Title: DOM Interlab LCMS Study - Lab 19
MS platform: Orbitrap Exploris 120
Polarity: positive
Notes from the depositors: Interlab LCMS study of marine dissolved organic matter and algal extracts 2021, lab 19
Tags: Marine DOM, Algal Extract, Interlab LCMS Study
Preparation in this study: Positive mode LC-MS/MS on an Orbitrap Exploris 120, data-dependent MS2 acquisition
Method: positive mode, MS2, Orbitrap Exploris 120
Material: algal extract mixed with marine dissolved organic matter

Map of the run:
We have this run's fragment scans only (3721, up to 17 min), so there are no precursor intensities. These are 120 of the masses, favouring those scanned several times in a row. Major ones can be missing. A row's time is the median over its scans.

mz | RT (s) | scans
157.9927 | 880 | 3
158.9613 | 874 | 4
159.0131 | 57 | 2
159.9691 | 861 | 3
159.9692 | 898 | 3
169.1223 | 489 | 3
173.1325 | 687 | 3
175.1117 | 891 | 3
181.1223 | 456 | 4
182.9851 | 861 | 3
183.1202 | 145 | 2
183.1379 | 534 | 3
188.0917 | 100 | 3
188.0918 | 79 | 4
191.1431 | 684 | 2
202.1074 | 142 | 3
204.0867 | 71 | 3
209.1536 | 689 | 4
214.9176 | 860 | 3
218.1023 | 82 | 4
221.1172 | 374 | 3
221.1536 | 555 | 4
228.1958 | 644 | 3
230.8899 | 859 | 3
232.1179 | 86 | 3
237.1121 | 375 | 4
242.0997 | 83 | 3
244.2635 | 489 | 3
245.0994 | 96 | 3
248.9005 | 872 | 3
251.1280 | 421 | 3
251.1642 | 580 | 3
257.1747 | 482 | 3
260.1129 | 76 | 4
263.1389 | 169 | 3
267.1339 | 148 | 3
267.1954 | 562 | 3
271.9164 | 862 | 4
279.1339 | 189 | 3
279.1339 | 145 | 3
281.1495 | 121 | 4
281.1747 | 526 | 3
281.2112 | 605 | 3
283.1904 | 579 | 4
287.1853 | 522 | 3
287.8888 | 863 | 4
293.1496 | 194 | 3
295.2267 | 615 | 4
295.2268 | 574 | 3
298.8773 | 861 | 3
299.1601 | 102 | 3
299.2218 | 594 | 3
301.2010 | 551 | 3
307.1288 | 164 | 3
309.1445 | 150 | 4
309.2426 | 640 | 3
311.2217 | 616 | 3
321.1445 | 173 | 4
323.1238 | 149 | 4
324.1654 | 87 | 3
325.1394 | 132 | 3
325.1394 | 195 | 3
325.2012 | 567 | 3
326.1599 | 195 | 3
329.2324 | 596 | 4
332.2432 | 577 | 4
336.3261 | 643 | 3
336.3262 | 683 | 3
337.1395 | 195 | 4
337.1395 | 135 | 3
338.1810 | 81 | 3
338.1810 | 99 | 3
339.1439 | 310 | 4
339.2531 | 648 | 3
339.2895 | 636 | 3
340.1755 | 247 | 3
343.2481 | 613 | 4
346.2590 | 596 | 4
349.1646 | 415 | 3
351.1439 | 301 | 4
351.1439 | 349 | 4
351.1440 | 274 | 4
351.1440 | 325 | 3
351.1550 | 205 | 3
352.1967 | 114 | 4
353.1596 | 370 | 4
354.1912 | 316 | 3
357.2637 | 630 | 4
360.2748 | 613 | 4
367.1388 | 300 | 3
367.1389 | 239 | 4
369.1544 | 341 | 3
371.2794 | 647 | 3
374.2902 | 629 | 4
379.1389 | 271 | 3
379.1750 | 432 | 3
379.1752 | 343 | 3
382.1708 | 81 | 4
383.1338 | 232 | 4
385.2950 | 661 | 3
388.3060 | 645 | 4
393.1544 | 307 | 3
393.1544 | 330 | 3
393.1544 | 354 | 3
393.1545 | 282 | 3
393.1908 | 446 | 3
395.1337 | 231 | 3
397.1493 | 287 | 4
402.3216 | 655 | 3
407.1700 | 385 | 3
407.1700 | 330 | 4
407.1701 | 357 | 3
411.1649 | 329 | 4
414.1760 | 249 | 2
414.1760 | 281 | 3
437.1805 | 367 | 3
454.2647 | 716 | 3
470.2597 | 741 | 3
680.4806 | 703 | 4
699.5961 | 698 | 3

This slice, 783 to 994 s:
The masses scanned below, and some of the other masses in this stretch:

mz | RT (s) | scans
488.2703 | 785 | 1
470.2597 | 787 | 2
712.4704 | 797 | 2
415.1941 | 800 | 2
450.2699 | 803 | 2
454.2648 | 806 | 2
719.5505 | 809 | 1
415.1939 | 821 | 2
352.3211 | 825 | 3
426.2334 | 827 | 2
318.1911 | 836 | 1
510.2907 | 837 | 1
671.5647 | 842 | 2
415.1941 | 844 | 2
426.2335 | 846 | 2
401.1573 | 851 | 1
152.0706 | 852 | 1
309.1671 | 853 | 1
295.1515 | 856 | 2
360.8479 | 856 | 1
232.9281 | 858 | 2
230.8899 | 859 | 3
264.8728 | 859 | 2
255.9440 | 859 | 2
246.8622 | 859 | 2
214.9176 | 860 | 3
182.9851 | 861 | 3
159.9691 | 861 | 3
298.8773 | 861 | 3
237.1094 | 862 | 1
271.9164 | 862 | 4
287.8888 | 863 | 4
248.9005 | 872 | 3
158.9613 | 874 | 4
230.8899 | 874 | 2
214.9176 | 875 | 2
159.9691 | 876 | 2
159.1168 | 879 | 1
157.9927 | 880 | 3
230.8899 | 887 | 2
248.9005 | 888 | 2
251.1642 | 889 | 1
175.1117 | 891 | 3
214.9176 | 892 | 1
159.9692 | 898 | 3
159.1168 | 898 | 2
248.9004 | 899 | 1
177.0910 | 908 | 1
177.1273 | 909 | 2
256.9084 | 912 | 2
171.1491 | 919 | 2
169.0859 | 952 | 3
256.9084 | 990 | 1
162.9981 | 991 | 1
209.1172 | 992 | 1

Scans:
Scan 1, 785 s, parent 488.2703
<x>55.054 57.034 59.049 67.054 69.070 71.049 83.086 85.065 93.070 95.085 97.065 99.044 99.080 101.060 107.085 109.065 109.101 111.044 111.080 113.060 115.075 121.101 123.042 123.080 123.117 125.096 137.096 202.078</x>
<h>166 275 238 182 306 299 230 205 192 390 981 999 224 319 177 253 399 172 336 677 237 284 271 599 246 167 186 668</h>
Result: Likely formula C20H38O12 ([M+NH4]+, ion C20H42NO12+).
Peak assignments:
- 55.054 C4H7+
- 57.034 C3H5O+
- 59.049 C3H7O+
- 67.054 C5H7+
- 69.070 C5H9+
- 71.049 C4H7O+
- 83.086 C6H11+
- 85.065 C5H9O+
- 93.070 C7H9+
- 95.085 C7H11+
- 97.065 C6H9O+
- 99.044 C5H7O2+
- 99.080 C6H11O+
- 101.060 C5H9O2+
- 107.085 C8H11+
- 109.065 C7H9O+
- 109.101 C8H13+
- 111.044 C6H7O2+
- 111.080 C7H11O+
- 113.060 C6H9O2+
- 115.075 C6H11O2+
- 123.117 C9H15+
- 125.096 C8H13O+
- 137.096 C9H13O+

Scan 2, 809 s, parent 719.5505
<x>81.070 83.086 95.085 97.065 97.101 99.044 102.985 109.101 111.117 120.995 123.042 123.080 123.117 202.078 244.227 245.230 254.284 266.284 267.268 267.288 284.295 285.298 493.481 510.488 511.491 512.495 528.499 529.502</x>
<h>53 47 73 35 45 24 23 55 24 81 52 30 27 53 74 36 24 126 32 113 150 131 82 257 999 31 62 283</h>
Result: Small ions: 109.101 C8H13+, 95.085 C7H11+, 81.070 C6H9+.

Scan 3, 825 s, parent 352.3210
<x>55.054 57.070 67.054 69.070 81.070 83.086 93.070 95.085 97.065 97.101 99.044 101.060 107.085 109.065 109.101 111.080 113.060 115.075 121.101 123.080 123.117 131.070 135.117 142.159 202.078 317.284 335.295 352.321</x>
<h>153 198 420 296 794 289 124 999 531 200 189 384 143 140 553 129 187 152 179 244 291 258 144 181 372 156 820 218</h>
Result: Likely formula C22H38O2 ([M+NH4]+, ion C22H42NO2+). Likely class: Fatty Acyls.
Peak assignments:
- 55.054 C4H7+
- 57.070 C4H9+
- 67.054 C5H7+
- 69.070 C5H9+
- 81.070 C6H9+
- 83.086 C6H11+
- 93.070 C7H9+
- 95.085 C7H11+
- 97.065 C6H9O+
- 97.101 C7H13+
- 99.044 C5H7O2+
- 101.060 C5H9O2+
- 107.085 C8H11+
- 109.065 C7H9O+
- 109.101 C8H13+
- 111.080 C7H11O+
- 113.060 C6H9O2+
- 115.075 C6H11O2+
- 123.117 C9H15+
- 135.117 C10H15+
- 317.284 C22H37O+ loss of H2O + NH3
- 335.295 C22H39O2+ loss of NH3
- 352.321 C22H42NO2+ (precursor)

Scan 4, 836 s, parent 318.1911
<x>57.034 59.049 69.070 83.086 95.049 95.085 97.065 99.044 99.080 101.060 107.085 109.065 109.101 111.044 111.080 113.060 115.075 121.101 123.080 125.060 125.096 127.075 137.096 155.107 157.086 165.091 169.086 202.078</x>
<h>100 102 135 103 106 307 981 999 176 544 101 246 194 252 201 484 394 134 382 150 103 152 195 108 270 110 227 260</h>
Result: Likely formula C15H24O6 ([M+NH4]+, ion C15H28NO6+).
Peak assignments:
- 57.034 C3H5O+
- 59.049 C3H7O+
- 69.070 C5H9+
- 83.086 C6H11+
- 95.049 C6H7O+
- 95.085 C7H11+
- 97.065 C6H9O+
- 99.044 C5H7O2+
- 99.080 C6H11O+
- 101.060 C5H9O2+
- 107.085 C8H11+
- 109.065 C7H9O+
- 109.101 C8H13+
- 111.044 C6H7O2+
- 111.080 C7H11O+
- 113.060 C6H9O2+
- 115.075 C6H11O2+
- 125.060 C7H9O2+ loss of C8H19NO4
- 125.096 C8H13O+ loss of C7H15NO5
- 127.075 C7H11O2+ loss of C8H17NO4
- 137.096 C9H13O+ loss of C6H15NO5
- 155.107 C9H15O2+ loss of C6H13NO4
- 157.086 C8H13O3+ loss of C7H15NO3
- 165.091 C10H13O2+
- 169.086 C9H13O3+ loss of C6H15NO3

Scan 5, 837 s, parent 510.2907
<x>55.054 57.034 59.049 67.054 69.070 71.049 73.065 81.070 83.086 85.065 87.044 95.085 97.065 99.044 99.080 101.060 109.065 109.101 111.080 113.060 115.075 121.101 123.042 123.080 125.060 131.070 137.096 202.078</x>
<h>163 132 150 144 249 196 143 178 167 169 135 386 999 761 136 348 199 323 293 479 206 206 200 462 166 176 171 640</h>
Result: Small ions: 137.096 C9H13O+, 131.070 C6H11O3+, 125.060 C7H9O2+, 115.075 C6H11O2+, 113.060 C6H9O2+, 111.080 C7H11O+, 109.101 C8H13+, 109.065 C7H9O+, 101.060 C5H9O2+, 99.080 C6H11O+, 99.044 C5H7O2+, 97.065 C6H9O+, 95.085 C7H11+, 87.044 C4H7O2+, 85.065 C5H9O+, 83.086 C6H11+, 81.070 C6H9+, 73.065 C4H9O+, 71.049 C4H7O+, 69.070 C5H9+, 67.054 C5H7+, 59.049 C3H7O+, 57.034 C3H5O+, 55.054 C4H7+.

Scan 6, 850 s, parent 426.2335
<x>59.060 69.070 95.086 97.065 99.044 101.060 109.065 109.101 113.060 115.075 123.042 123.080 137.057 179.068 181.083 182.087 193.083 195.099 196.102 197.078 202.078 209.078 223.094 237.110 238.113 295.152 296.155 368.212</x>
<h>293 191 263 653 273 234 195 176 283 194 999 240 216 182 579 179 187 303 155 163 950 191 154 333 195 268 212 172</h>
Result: Tentative composition C18H36NO10+. A better scan would help confirm this.

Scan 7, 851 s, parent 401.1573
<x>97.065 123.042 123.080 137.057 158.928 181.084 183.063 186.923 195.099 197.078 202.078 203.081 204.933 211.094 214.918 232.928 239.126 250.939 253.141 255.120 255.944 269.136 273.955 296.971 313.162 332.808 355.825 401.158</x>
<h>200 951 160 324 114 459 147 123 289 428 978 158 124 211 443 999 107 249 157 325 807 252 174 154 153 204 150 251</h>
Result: Small ions: 97.065 C6H9O+.

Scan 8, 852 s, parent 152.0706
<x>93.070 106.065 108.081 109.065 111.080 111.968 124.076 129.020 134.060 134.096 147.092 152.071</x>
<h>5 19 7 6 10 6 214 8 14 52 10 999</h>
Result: Likely formula C8H9NO2 ([M+H]+, ion C8H10NO2+). Likely class: Pyridines and derivatives.
Peak assignments:
- 106.065 C7H8N+ loss of CH2O2
- 124.076 C7H10NO+ loss of CO
- 134.060 C8H8NO+ loss of H2O
- 152.071 C8H10NO2+ (precursor)

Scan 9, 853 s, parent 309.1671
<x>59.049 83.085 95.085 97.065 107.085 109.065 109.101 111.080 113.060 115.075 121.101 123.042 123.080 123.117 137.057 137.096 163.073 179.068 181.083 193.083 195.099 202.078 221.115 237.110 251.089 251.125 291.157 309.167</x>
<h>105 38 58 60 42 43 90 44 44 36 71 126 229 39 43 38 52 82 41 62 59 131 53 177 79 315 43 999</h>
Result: Tentative composition C15H26NaO5+.
Peak assignments:
- 59.049 C3H7O+
- 83.085 C6H11+
- 95.085 C7H11+
- 97.065 C6H9O+
- 107.085 C8H11+
- 109.065 C7H9O+
- 109.101 C8H13+
- 111.080 C7H11O+ loss of C8H15NaO4
- 113.060 C6H9O2+ loss of C9H17NaO3
- 115.075 C6H11O2+ loss of C9H15NaO3
- 123.042 C5H8NaO2+ loss of C10H18O3
- 123.117 C9H15+ loss of C6H11NaO5
- 137.057 C6H10NaO2+ loss of C9H16O3
- 137.096 C9H13O+ loss of C6H13NaO4
- 163.073 C8H12NaO2+ loss of C7H14O3
- 179.068 C8H12NaO3+ loss of C7H14O2
- 181.083 C8H14NaO3+ loss of C7H12O2
- 193.083 C9H14NaO3+ loss of C6H12O2
- 195.099 C9H16NaO3+ loss of C6H10O2
- 221.115 C11H18NaO3+ loss of C4H8O2
- 237.110 C11H18NaO4+ loss of C4H8O
- 251.089 C11H16NaO5+ loss of C4H10
- 251.125 C12H20NaO4+ loss of C3H6O
- 291.157 C15H24NaO4+ loss of H2O
- 309.167 C15H26NaO5+ (precursor)

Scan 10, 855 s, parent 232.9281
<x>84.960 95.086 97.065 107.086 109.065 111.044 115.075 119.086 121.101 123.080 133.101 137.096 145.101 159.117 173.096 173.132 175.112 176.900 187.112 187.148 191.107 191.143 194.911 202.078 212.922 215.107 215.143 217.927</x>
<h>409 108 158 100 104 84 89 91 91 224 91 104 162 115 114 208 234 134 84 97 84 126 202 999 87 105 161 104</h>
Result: Unknown.

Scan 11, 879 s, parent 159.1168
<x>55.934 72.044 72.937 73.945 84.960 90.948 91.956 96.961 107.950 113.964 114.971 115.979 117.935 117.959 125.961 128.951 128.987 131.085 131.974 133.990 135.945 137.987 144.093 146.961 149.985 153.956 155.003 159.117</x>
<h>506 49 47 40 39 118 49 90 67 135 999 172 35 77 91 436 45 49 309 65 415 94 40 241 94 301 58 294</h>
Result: Ion formula C12H15+; adduct and structure open. This ion alone may not settle the call. Some main peaks are unassigned, so the spectrum may be mixed.

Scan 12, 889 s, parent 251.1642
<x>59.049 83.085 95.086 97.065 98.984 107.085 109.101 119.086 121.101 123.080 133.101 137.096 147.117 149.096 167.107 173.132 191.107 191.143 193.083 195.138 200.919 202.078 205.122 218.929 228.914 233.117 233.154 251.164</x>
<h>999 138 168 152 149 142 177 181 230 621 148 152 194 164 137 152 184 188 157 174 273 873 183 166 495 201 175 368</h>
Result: Ion formula C15H23O3+; adduct and structure open.
Structure candidates for C15H22O3 [M+H]+, most likely first:
- Trichodermol, CC1=CC2OC3CC(O)C(C)(C2(C)CC1)C31CO1 (0.13)
- deoxyverrucarol, CC1=CC2OC3CCC(C)(C2(CO)CC1)C31CO1 (0.04)
- other (0.83)
Peak assignments:
- 59.049 C3H7O+ loss of C12H16O2
- 83.085 C6H11+ loss of C9H12O3
- 95.086 C7H11+ loss of C8H12O3
- 97.065 C6H9O+ loss of C9H14O2
- 107.085 C8H11+ loss of C7H12O3
- 109.101 C8H13+ loss of C7H10O3
- 119.086 C9H11+ loss of C6H12O3
- 133.101 C10H13+ loss of C5H10O3
- 137.096 C9H13O+ loss of C6H10O2
- 147.117 C11H15+ loss of C4H8O3
- 149.096 C10H13O+ loss of C5H10O2
- 167.107 C10H15O2+ loss of C5H8O
- 173.132 C13H17+ loss of C2H6O3
- 191.107 C12H15O2+ loss of C3H8O
- 191.143 C13H19O+ loss of C2H4O2
- 195.138 C12H19O2+ loss of C3H4O
- 205.122 C13H17O2+ loss of C2H6O
- 233.154 C15H21O2+ loss of H2O
- 251.164 C15H23O3+ (precursor)

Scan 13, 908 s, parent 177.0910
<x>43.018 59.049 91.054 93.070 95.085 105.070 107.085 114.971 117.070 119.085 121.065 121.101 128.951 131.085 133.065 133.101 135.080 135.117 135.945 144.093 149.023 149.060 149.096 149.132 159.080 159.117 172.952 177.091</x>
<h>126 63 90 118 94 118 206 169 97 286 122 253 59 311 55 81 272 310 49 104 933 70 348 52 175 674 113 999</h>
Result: Ion formula C11H13O2+; adduct and structure open.
Peak assignments:
- 43.018 C2H3O+ loss of C9H10O
- 59.049 C3H7O+ loss of C8H6O
- 91.054 C7H7+ loss of C4H6O2
- 93.070 C7H9+ loss of C4H4O2
- 95.085 C7H11+ loss of C4H2O2
- 105.070 C8H9+ loss of C3H4O2
- 107.085 C8H11+ loss of C3H2O2
- 117.070 C9H9+ loss of C2H4O2
- 119.085 C9H11+ loss of C2H2O2
- 121.065 C8H9O+ loss of C3H4O
- 131.085 C10H11+ loss of CH2O2
- 133.065 C9H9O+ loss of C2H4O
- 133.101 C10H13+ loss of CO2
- 135.080 C9H11O+ loss of C2H2O
- 149.060 C9H9O2+ loss of C2H4
- 149.096 C10H13O+ loss of CO
- 159.080 C11H11O+ loss of H2O
- 177.091 C11H13O2+ (precursor)

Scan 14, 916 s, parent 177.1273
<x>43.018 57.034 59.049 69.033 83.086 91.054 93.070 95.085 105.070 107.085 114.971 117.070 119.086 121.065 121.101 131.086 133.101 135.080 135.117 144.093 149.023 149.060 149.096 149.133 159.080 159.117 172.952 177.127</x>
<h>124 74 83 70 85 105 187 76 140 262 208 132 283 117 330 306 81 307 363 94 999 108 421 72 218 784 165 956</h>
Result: Ion formula C12H17O+; adduct and structure open.
Peak assignments:
- 43.018 C2H3O+ loss of C10H14
- 57.034 C3H5O+ loss of C9H12
- 59.049 C3H7O+ loss of C9H10
- 69.033 C4H5O+ loss of C8H12
- 83.086 C6H11+ loss of C6H6O
- 91.054 C7H7+ loss of C5H10O
- 93.070 C7H9+ loss of C5H8O
- 95.085 C7H11+ loss of C5H6O
- 105.070 C8H9+ loss of C4H8O
- 107.085 C8H11+ loss of C4H6O
- 117.070 C9H9+ loss of C3H8O
- 119.086 C9H11+ loss of C3H6O
- 121.065 C8H9O+ loss of C4H8
- 131.086 C10H11+ loss of C2H6O
- 133.101 C10H13+ loss of C2H4O
- 135.080 C9H11O+ loss of C3H6
- 135.117 C10H15+ loss of C2H2O
- 149.096 C10H13O+ loss of C2H4
- 149.133 C11H17+ loss of CO
- 159.117 C12H15+ loss of H2O
- 177.127 C12H17O+ (precursor)

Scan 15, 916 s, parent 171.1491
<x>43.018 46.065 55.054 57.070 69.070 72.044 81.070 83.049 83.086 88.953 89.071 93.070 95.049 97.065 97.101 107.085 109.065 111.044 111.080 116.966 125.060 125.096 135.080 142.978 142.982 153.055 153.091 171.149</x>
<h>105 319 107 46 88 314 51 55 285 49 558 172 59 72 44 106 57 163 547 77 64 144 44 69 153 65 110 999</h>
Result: Likely formula C9H18N2O ([M+H]+, ion C9H19N2O+).
Structure candidates for C9H18N2O [M+H]+, most likely first:
- 3-Cyclohexyl-1,1-dimethylurea, CN(C)C(=O)NC1CCCCC1 (0.23)
- other (0.77)
Peak assignments:
- 43.018 C2H3O+ loss of C7H16N2
- 46.065 C2H8N+ loss of C7H11NO
- 55.054 C4H7+ loss of C5H12N2O
- 57.070 C4H9+ loss of C5H10N2O
- 69.070 C5H9+ loss of C4H10N2O
- 72.044 C3H6NO+ loss of C6H13N
- 81.070 C6H9+ loss of C3H10N2O
- 83.049 C5H7O+ loss of C4H12N2
- 83.086 C6H11+ loss of C3H8N2O
- 89.071 C3H9N2O+ loss of C6H10
- 93.070 C7H9+
- 97.065 C6H9O+ loss of C3H10N2
- 97.101 C7H13+ loss of C2H6N2O
- 107.085 C8H11+
- 111.080 C7H11O+ loss of C2H8N2
- 125.096 C8H13O+ loss of CH6N2
- 171.149 C9H19N2O+ (precursor)

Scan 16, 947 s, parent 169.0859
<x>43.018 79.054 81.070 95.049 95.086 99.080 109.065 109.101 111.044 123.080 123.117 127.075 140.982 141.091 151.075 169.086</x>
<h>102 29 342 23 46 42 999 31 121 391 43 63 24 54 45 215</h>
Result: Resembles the [M+H-H2O]+ spectrum of Vanylglycol (COc1cc(C(O)CO)ccc1O, m/z 167.0703); the precursor differs by +H2. That gives C9H13O3+. The scaffold is a hypothesis.
Peak assignments:
- 79.054 C6H7+ loss of C3H6O3
- 81.070 C6H9+ loss of C3H4O3
- 95.049 C6H7O+ loss of C3H6O2
- 109.065 C7H9O+ loss of C2H4O2
- 111.044 C6H7O2+ loss of C3H6O
- 127.075 C7H11O2+ loss of C2H2O
- 151.075 C9H11O2+ loss of H2O
- 169.086 C9H13O3+ (precursor)

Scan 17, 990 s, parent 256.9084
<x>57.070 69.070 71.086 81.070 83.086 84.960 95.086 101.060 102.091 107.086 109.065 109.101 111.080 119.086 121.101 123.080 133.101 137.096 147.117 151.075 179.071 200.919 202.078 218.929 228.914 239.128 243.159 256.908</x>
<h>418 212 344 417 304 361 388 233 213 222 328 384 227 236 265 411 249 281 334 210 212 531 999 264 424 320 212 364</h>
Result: Losses from the precursor: CO to 228.914.

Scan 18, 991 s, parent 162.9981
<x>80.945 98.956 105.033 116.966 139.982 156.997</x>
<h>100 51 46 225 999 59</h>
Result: Reads as inorganic or metal-containing ion.

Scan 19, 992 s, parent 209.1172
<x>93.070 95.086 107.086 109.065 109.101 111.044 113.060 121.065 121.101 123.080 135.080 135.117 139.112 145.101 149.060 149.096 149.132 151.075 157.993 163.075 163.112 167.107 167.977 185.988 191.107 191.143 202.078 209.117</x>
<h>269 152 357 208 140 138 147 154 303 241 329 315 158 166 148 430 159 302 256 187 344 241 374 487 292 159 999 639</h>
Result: Ion formula C12H17O3+; adduct and structure open.
Peak assignments:
- 93.070 C7H9+ loss of C5H8O3
- 95.086 C7H11+ loss of C5H6O3
- 107.086 C8H11+ loss of C4H6O3
- 109.065 C7H9O+ loss of C5H8O2
- 109.101 C8H13+ loss of C4H4O3
- 111.044 C6H7O2+ loss of C6H10O
- 113.060 C6H9O2+ loss of C6H8O
- 121.065 C8H9O+ loss of C4H8O2
- 135.080 C9H11O+ loss of C3H6O2
- 135.117 C10H15+ loss of C2H2O3
- 139.112 C9H15O+ loss of C3H2O2
- 145.101 C11H13+ loss of CH2O2 + H2O
- 149.060 C9H9O2+ loss of C3H8O
- 149.096 C10H13O+ loss of C2H4O2
- 151.075 C9H11O2+ loss of C3H6O
- 163.075 C10H11O2+ loss of C2H6O
- 163.112 C11H15O+ loss of CH2O2
- 167.107 C10H15O2+ loss of C2H2O
- 191.107 C12H15O2+ loss of H2O
- 209.117 C12H17O3+ (precursor)

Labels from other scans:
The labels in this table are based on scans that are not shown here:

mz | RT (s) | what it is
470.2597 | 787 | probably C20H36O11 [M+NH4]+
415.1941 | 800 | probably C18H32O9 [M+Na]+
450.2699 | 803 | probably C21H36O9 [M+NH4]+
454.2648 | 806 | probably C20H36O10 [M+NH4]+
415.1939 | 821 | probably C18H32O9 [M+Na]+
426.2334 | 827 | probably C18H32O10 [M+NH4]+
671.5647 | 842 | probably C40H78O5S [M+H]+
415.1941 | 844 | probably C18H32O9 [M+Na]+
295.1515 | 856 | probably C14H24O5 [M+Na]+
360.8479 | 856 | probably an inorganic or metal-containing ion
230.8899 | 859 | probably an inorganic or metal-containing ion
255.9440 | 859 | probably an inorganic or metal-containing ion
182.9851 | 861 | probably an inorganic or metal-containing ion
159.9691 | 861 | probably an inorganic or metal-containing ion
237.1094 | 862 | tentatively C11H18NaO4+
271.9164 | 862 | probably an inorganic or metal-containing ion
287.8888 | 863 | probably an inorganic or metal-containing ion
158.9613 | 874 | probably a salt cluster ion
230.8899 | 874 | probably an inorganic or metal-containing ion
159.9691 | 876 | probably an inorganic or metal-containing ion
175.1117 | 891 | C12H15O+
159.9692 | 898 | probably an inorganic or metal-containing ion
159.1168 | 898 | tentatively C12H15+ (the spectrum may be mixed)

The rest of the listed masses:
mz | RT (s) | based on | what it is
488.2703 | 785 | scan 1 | probably C20H38O12 [M+NH4]+
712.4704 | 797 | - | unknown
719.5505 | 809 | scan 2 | unknown
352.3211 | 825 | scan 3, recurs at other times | probably C22H38O2 [M+NH4]+ (perhaps background, or a peak's tail)
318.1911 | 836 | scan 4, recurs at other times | probably C15H24O6 [M+NH4]+ (perhaps background, or a peak's tail)
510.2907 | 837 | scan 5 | unknown
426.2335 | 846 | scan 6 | tentatively C18H36NO10+
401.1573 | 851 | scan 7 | unknown
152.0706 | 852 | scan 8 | probably C8H9NO2 [M+H]+
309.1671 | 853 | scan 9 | tentatively C15H26NaO5+
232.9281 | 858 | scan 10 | unknown
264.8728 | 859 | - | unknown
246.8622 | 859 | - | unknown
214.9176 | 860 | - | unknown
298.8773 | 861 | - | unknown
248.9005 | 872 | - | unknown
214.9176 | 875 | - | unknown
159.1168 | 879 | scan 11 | probably C12H15+ (the spectrum may be mixed)
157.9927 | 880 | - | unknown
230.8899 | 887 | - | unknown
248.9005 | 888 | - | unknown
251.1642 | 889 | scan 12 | C15H23O3+
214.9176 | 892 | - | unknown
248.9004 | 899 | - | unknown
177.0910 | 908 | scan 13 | C11H13O2+
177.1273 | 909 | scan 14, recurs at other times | C12H17O+ (perhaps background, or a peak's tail)
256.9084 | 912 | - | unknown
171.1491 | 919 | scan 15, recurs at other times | probably C9H18N2O [M+H]+ (perhaps background, or a peak's tail)
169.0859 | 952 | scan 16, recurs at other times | C9H13O3+ (perhaps background, or a peak's tail)
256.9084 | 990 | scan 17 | unknown
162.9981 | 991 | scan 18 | probably an inorganic or metal-containing ion
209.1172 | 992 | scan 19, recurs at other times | C12H17O3+ (perhaps background, or a peak's tail)